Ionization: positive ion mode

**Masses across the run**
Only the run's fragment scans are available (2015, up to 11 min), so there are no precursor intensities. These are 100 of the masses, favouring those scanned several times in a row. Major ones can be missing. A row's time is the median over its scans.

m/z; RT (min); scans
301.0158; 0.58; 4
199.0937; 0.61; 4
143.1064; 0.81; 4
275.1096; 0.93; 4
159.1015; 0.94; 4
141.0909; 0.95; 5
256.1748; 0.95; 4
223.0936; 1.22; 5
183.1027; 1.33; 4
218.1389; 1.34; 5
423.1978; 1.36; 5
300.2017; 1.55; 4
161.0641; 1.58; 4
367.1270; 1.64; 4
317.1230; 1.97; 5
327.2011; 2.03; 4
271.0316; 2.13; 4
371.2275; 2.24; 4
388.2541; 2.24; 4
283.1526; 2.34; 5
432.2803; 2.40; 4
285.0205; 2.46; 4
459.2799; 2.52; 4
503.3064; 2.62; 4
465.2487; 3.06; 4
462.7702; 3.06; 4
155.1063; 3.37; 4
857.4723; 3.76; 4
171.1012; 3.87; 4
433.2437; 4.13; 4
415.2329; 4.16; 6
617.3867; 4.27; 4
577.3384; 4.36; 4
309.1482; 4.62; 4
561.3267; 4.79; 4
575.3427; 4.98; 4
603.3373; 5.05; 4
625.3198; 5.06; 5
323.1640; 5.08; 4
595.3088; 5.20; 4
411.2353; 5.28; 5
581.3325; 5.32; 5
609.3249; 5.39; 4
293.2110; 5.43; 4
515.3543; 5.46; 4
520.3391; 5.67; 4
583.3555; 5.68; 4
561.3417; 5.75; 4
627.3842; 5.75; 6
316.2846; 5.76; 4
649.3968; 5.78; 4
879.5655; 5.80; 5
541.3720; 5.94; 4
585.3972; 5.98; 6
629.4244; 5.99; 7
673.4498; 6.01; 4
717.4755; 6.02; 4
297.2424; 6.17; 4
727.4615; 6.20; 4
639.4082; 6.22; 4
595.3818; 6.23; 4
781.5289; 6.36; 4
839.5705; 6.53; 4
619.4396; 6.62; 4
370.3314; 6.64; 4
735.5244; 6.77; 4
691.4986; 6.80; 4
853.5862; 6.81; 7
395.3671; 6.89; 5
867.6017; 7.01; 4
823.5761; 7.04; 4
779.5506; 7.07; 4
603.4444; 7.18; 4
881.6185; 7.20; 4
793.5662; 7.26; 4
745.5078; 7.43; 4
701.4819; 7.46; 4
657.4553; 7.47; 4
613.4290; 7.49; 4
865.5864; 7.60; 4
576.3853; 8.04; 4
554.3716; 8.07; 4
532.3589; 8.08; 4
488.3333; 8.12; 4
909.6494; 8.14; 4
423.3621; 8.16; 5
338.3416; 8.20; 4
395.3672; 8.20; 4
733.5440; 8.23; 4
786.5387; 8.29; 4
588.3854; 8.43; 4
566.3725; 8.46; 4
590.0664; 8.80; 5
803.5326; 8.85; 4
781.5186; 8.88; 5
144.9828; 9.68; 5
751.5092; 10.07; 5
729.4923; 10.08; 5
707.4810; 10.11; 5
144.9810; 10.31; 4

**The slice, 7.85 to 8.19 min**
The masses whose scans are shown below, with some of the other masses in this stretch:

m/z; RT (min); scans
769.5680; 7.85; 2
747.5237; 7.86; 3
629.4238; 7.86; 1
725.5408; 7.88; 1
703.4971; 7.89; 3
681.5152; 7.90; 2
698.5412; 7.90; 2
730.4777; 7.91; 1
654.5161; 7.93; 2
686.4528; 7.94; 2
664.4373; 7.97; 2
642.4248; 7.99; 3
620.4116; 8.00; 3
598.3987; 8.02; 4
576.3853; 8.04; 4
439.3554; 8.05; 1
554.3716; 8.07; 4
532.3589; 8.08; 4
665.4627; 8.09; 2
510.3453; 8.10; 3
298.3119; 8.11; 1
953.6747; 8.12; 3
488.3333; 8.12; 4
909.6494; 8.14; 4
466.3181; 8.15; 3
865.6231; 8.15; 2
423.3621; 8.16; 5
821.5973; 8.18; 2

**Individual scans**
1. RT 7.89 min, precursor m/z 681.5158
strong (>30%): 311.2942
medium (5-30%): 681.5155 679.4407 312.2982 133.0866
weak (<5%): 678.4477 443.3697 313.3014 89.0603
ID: C36H73O11+; most likely C36H72O11 as [M+H]+. No structure assigned. This scan alone may not settle the call.
Structure candidates for C36H72O11 [M+H]+, most likely first: CCCCCCCCCCCCCCCCCC(=O)OCCOCCOCCOCCOCCOCCOCCOCCOCCO, p=0.28 | something else, p=0.72
Fragment ions: m/z 89.0603 C4H9O2+ | m/z 133.0866 C6H13O3+ | m/z 311.2942 C20H39O2+ | m/z 681.5155 C36H73O11+ (precursor)

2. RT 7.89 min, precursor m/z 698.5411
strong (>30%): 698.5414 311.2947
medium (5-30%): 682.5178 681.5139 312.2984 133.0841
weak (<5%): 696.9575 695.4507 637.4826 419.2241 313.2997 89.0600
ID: Appears at about the same time as scan 1, and together they fit one molecule, C36H72O11, as [M+H]+ there and [M+NH4]+ here. That would make the ion C36H76NO11+.
Fragment ions: m/z 89.0600 C4H9O2+ | m/z 311.2947 C20H39O2+ | m/z 681.5139 C36H73O11+ (NH3 lost) | m/z 698.5414 C36H76NO11+ (precursor)

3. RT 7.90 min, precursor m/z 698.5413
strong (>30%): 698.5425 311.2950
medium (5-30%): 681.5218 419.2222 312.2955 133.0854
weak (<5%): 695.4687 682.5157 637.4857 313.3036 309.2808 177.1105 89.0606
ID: Comes out with scan 1, and together they fit one molecule, C36H72O11, as [M+H]+ there and [M+NH4]+ here. That would make the ion C36H76NO11+.
Fragment ions: m/z 133.0854 C6H13O3+ | m/z 311.2950 C20H39O2+ | m/z 698.5425 C36H76NO11+ (precursor)

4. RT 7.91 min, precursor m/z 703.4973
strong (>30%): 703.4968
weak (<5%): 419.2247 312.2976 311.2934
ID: Appears at about the same time as scan 1, and together they fit one molecule, C36H72O11, as [M+H]+ there and [M+Na]+ here. [M+Na]+ of C36H72O11; a weak lead is CCCCCCCCCCCCCCCCCC(=O)OCCOCCOCCOCCOCCOCCOCCOCCOCCO or something close to it.
Fragment ions: m/z 311.2934 C20H39O2+ | m/z 419.2247 C18H36NaO9+ | m/z 703.4968 C36H72NaO11+ (precursor)

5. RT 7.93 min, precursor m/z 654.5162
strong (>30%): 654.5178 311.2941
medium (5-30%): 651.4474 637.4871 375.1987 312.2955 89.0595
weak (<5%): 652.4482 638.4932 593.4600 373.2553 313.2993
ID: Best ion formula, uncertain: C34H72NO10+. This ion alone may not settle the call.
Fragment ions: m/z 311.2941 C20H39O2+ | m/z 637.4871 C34H69O10+ (NH3 lost) | m/z 654.5178 C34H72NO10+ (precursor)

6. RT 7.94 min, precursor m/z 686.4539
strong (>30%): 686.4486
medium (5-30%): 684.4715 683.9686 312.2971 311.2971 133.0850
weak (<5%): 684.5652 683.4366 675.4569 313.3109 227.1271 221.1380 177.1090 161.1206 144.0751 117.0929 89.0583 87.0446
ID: Fragments with one fitting formula: 87.0446 C4H7O2+.

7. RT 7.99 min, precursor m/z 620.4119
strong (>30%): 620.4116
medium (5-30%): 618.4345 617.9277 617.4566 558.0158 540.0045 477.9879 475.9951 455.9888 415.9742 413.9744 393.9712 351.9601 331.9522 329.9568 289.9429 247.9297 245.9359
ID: Unknown.

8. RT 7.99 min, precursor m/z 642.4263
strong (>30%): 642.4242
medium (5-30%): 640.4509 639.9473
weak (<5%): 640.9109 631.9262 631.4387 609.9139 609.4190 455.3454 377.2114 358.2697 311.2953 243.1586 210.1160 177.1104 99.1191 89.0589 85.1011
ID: Fragments with one fitting formula: 89.0589 C4H9O2+, 85.1011 C6H13+.

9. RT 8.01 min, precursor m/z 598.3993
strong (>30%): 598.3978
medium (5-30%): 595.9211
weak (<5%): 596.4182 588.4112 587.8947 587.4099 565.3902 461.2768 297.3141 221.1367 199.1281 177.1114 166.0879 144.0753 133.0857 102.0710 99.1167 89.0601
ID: Fragments with one fitting formula: 133.0857 C6H13O3+, 99.1167 C7H15+, 89.0601 C4H9O2+.

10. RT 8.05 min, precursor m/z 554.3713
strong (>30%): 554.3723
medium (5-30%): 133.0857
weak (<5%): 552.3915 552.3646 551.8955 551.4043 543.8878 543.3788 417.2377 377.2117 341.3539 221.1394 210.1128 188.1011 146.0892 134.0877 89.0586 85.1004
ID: Fragments with one fitting formula: 133.0857 C6H13O3+, 85.1004 C6H13+.

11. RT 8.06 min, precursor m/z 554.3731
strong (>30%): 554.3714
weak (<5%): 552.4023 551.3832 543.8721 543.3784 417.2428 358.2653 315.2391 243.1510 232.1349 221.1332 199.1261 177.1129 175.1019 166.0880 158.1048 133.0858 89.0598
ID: Fragments with one fitting formula: 133.0858 C6H13O3+, 89.0598 C4H9O2+.

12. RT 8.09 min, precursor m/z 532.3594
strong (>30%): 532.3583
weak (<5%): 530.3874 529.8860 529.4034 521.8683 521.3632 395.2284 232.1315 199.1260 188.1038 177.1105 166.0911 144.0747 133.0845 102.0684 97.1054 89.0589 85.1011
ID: Fragments with one fitting formula: 89.0589 C4H9O2+, 85.1011 C6H13+.

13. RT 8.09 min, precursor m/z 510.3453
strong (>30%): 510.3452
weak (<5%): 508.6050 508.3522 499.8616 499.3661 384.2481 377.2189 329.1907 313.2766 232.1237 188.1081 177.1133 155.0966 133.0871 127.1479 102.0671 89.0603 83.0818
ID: Best ion formula, uncertain: C25H54NO5P2+. This scan alone may not settle the call.

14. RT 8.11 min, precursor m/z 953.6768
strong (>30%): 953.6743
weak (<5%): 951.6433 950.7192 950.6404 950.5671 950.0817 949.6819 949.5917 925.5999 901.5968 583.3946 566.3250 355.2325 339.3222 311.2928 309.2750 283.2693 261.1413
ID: Best ion formula, uncertain: C48H98NaO16+. This ion alone may not settle the call.

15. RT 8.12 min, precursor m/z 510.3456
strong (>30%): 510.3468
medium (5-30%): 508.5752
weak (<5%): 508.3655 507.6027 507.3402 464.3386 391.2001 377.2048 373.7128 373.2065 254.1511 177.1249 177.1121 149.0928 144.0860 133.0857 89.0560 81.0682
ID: Best ion formula, uncertain: C25H54NO5P2+. This scan alone may not settle the call.

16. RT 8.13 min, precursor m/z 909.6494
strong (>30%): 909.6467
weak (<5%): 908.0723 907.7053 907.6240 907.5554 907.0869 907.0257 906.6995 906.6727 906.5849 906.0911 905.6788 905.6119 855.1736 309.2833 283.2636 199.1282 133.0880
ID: Best ion formula, uncertain: C46H94NaO15+. This ion alone may not settle the call.

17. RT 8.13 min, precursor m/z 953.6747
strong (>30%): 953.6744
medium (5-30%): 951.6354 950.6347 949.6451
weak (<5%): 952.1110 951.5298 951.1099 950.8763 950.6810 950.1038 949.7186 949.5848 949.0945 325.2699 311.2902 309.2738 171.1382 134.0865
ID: Composition C48H98NaO16+; not identified further. This ion alone may not settle the call.

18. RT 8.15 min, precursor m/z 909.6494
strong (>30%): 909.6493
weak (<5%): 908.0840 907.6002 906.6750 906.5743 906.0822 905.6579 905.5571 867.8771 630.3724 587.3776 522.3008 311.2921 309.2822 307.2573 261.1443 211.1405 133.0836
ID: Best ion formula, uncertain: C46H94NaO15+. This ion alone may not settle the call.

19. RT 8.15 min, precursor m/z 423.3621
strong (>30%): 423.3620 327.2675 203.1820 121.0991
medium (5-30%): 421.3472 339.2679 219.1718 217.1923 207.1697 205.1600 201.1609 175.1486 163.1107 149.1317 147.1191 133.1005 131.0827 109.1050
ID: Best ion formula, uncertain: C30H47O+.

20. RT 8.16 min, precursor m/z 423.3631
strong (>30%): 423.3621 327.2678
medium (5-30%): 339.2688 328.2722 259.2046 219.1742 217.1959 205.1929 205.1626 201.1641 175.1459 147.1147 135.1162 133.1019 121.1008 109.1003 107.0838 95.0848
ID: C30H47O+; most likely C30H46O as [M+H]+. No structure assigned.
Fragment ions: m/z 95.0848 C7H11+ | m/z 109.1003 C8H13+ | m/z 121.1008 C9H13+ | m/z 133.1019 C10H13+ | m/z 135.1162 C10H15+ | m/z 201.1641 C15H21+ | m/z 219.1742 C15H23O+ | m/z 259.2046 C18H27O+ (C12H20 lost) | m/z 327.2678 C23H35O+ (C7H12 lost) | m/z 339.2688 C24H35O+ (C6H12 lost) | m/z 423.3621 C30H47O+ (precursor)

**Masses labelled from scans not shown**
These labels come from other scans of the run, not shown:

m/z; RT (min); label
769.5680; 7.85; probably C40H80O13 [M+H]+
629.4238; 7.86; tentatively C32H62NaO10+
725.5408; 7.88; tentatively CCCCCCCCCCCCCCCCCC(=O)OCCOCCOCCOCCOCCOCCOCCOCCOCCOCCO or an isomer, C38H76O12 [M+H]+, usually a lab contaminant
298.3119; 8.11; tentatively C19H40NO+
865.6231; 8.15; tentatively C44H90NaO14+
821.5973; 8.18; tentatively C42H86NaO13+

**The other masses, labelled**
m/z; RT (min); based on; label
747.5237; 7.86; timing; probably [M+Na]+ of the molecule that gives 725.5408 (C38H76O12), usually a lab contaminant
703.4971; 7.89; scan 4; tentatively CCCCCCCCCCCCCCCCCC(=O)OCCOCCOCCOCCOCCOCCOCCOCCOCCO or an isomer, C36H72O11 [M+Na]+, usually a lab contaminant
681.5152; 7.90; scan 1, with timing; probably [M+H]+ of the molecule that gives 703.4971 (C36H72O11), usually a lab contaminant
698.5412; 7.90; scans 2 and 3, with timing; probably [M+NH4]+ of the molecule that gives 703.4971 (C36H72O11), usually a lab contaminant
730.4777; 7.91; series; probably an ethoxylated polymer, one of a series 44.026 Da apart in neutral mass
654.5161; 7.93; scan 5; tentatively C34H72NO10+
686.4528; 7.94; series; probably an ethoxylated polymer, one of a series 44.026 Da apart in neutral mass
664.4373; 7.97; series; probably an ethoxylated polymer, one of a series 44.026 Da apart in neutral mass
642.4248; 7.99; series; probably an ethoxylated polymer, one of a series 44.026 Da apart in neutral mass
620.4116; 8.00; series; probably an ethoxylated polymer, one of a series 44.026 Da apart in neutral mass
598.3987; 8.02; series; probably an ethoxylated polymer, one of a series 44.026 Da apart in neutral mass
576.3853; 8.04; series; probably an ethoxylated polymer, one of a series 44.026 Da apart in neutral mass
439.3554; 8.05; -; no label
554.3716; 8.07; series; probably an ethoxylated polymer, one of a series 44.026 Da apart in neutral mass
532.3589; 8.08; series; probably an ethoxylated polymer, one of a series 44.026 Da apart in neutral mass
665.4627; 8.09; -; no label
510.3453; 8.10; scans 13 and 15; tentatively C25H54NO5P2+, in a PEG-type series, so probably a contaminant
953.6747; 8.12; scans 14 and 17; tentatively C48H98NaO16+
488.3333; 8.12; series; probably an ethoxylated polymer, one of a series 44.026 Da apart in neutral mass
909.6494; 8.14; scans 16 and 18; tentatively C46H94NaO15+
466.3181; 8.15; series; probably an ethoxylated polymer, one of a series 44.026 Da apart in neutral mass
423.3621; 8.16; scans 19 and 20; probably C30H46O [M+H]+

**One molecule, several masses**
- At 7.88 min, 2 masses probably come from one molecule, tentatively CCCCCCCCCCCCCCCCCC(=O)OCCOCCOCCOCCOCCOCCOCCOCCOCCOCCO or an isomer (C38H76O12), usually a lab contaminant: 725.5408 [M+H]+ and 747.5237 [M+Na]+.
- At 7.89 min, 3 masses probably come from one molecule, tentatively CCCCCCCCCCCCCCCCCC(=O)OCCOCCOCCOCCOCCOCCOCCOCCOCCO or an isomer (C36H72O11), usually a lab contaminant: 703.4971 [M+Na]+, 681.5152 [M+H]+ and 698.5412 [M+NH4]+.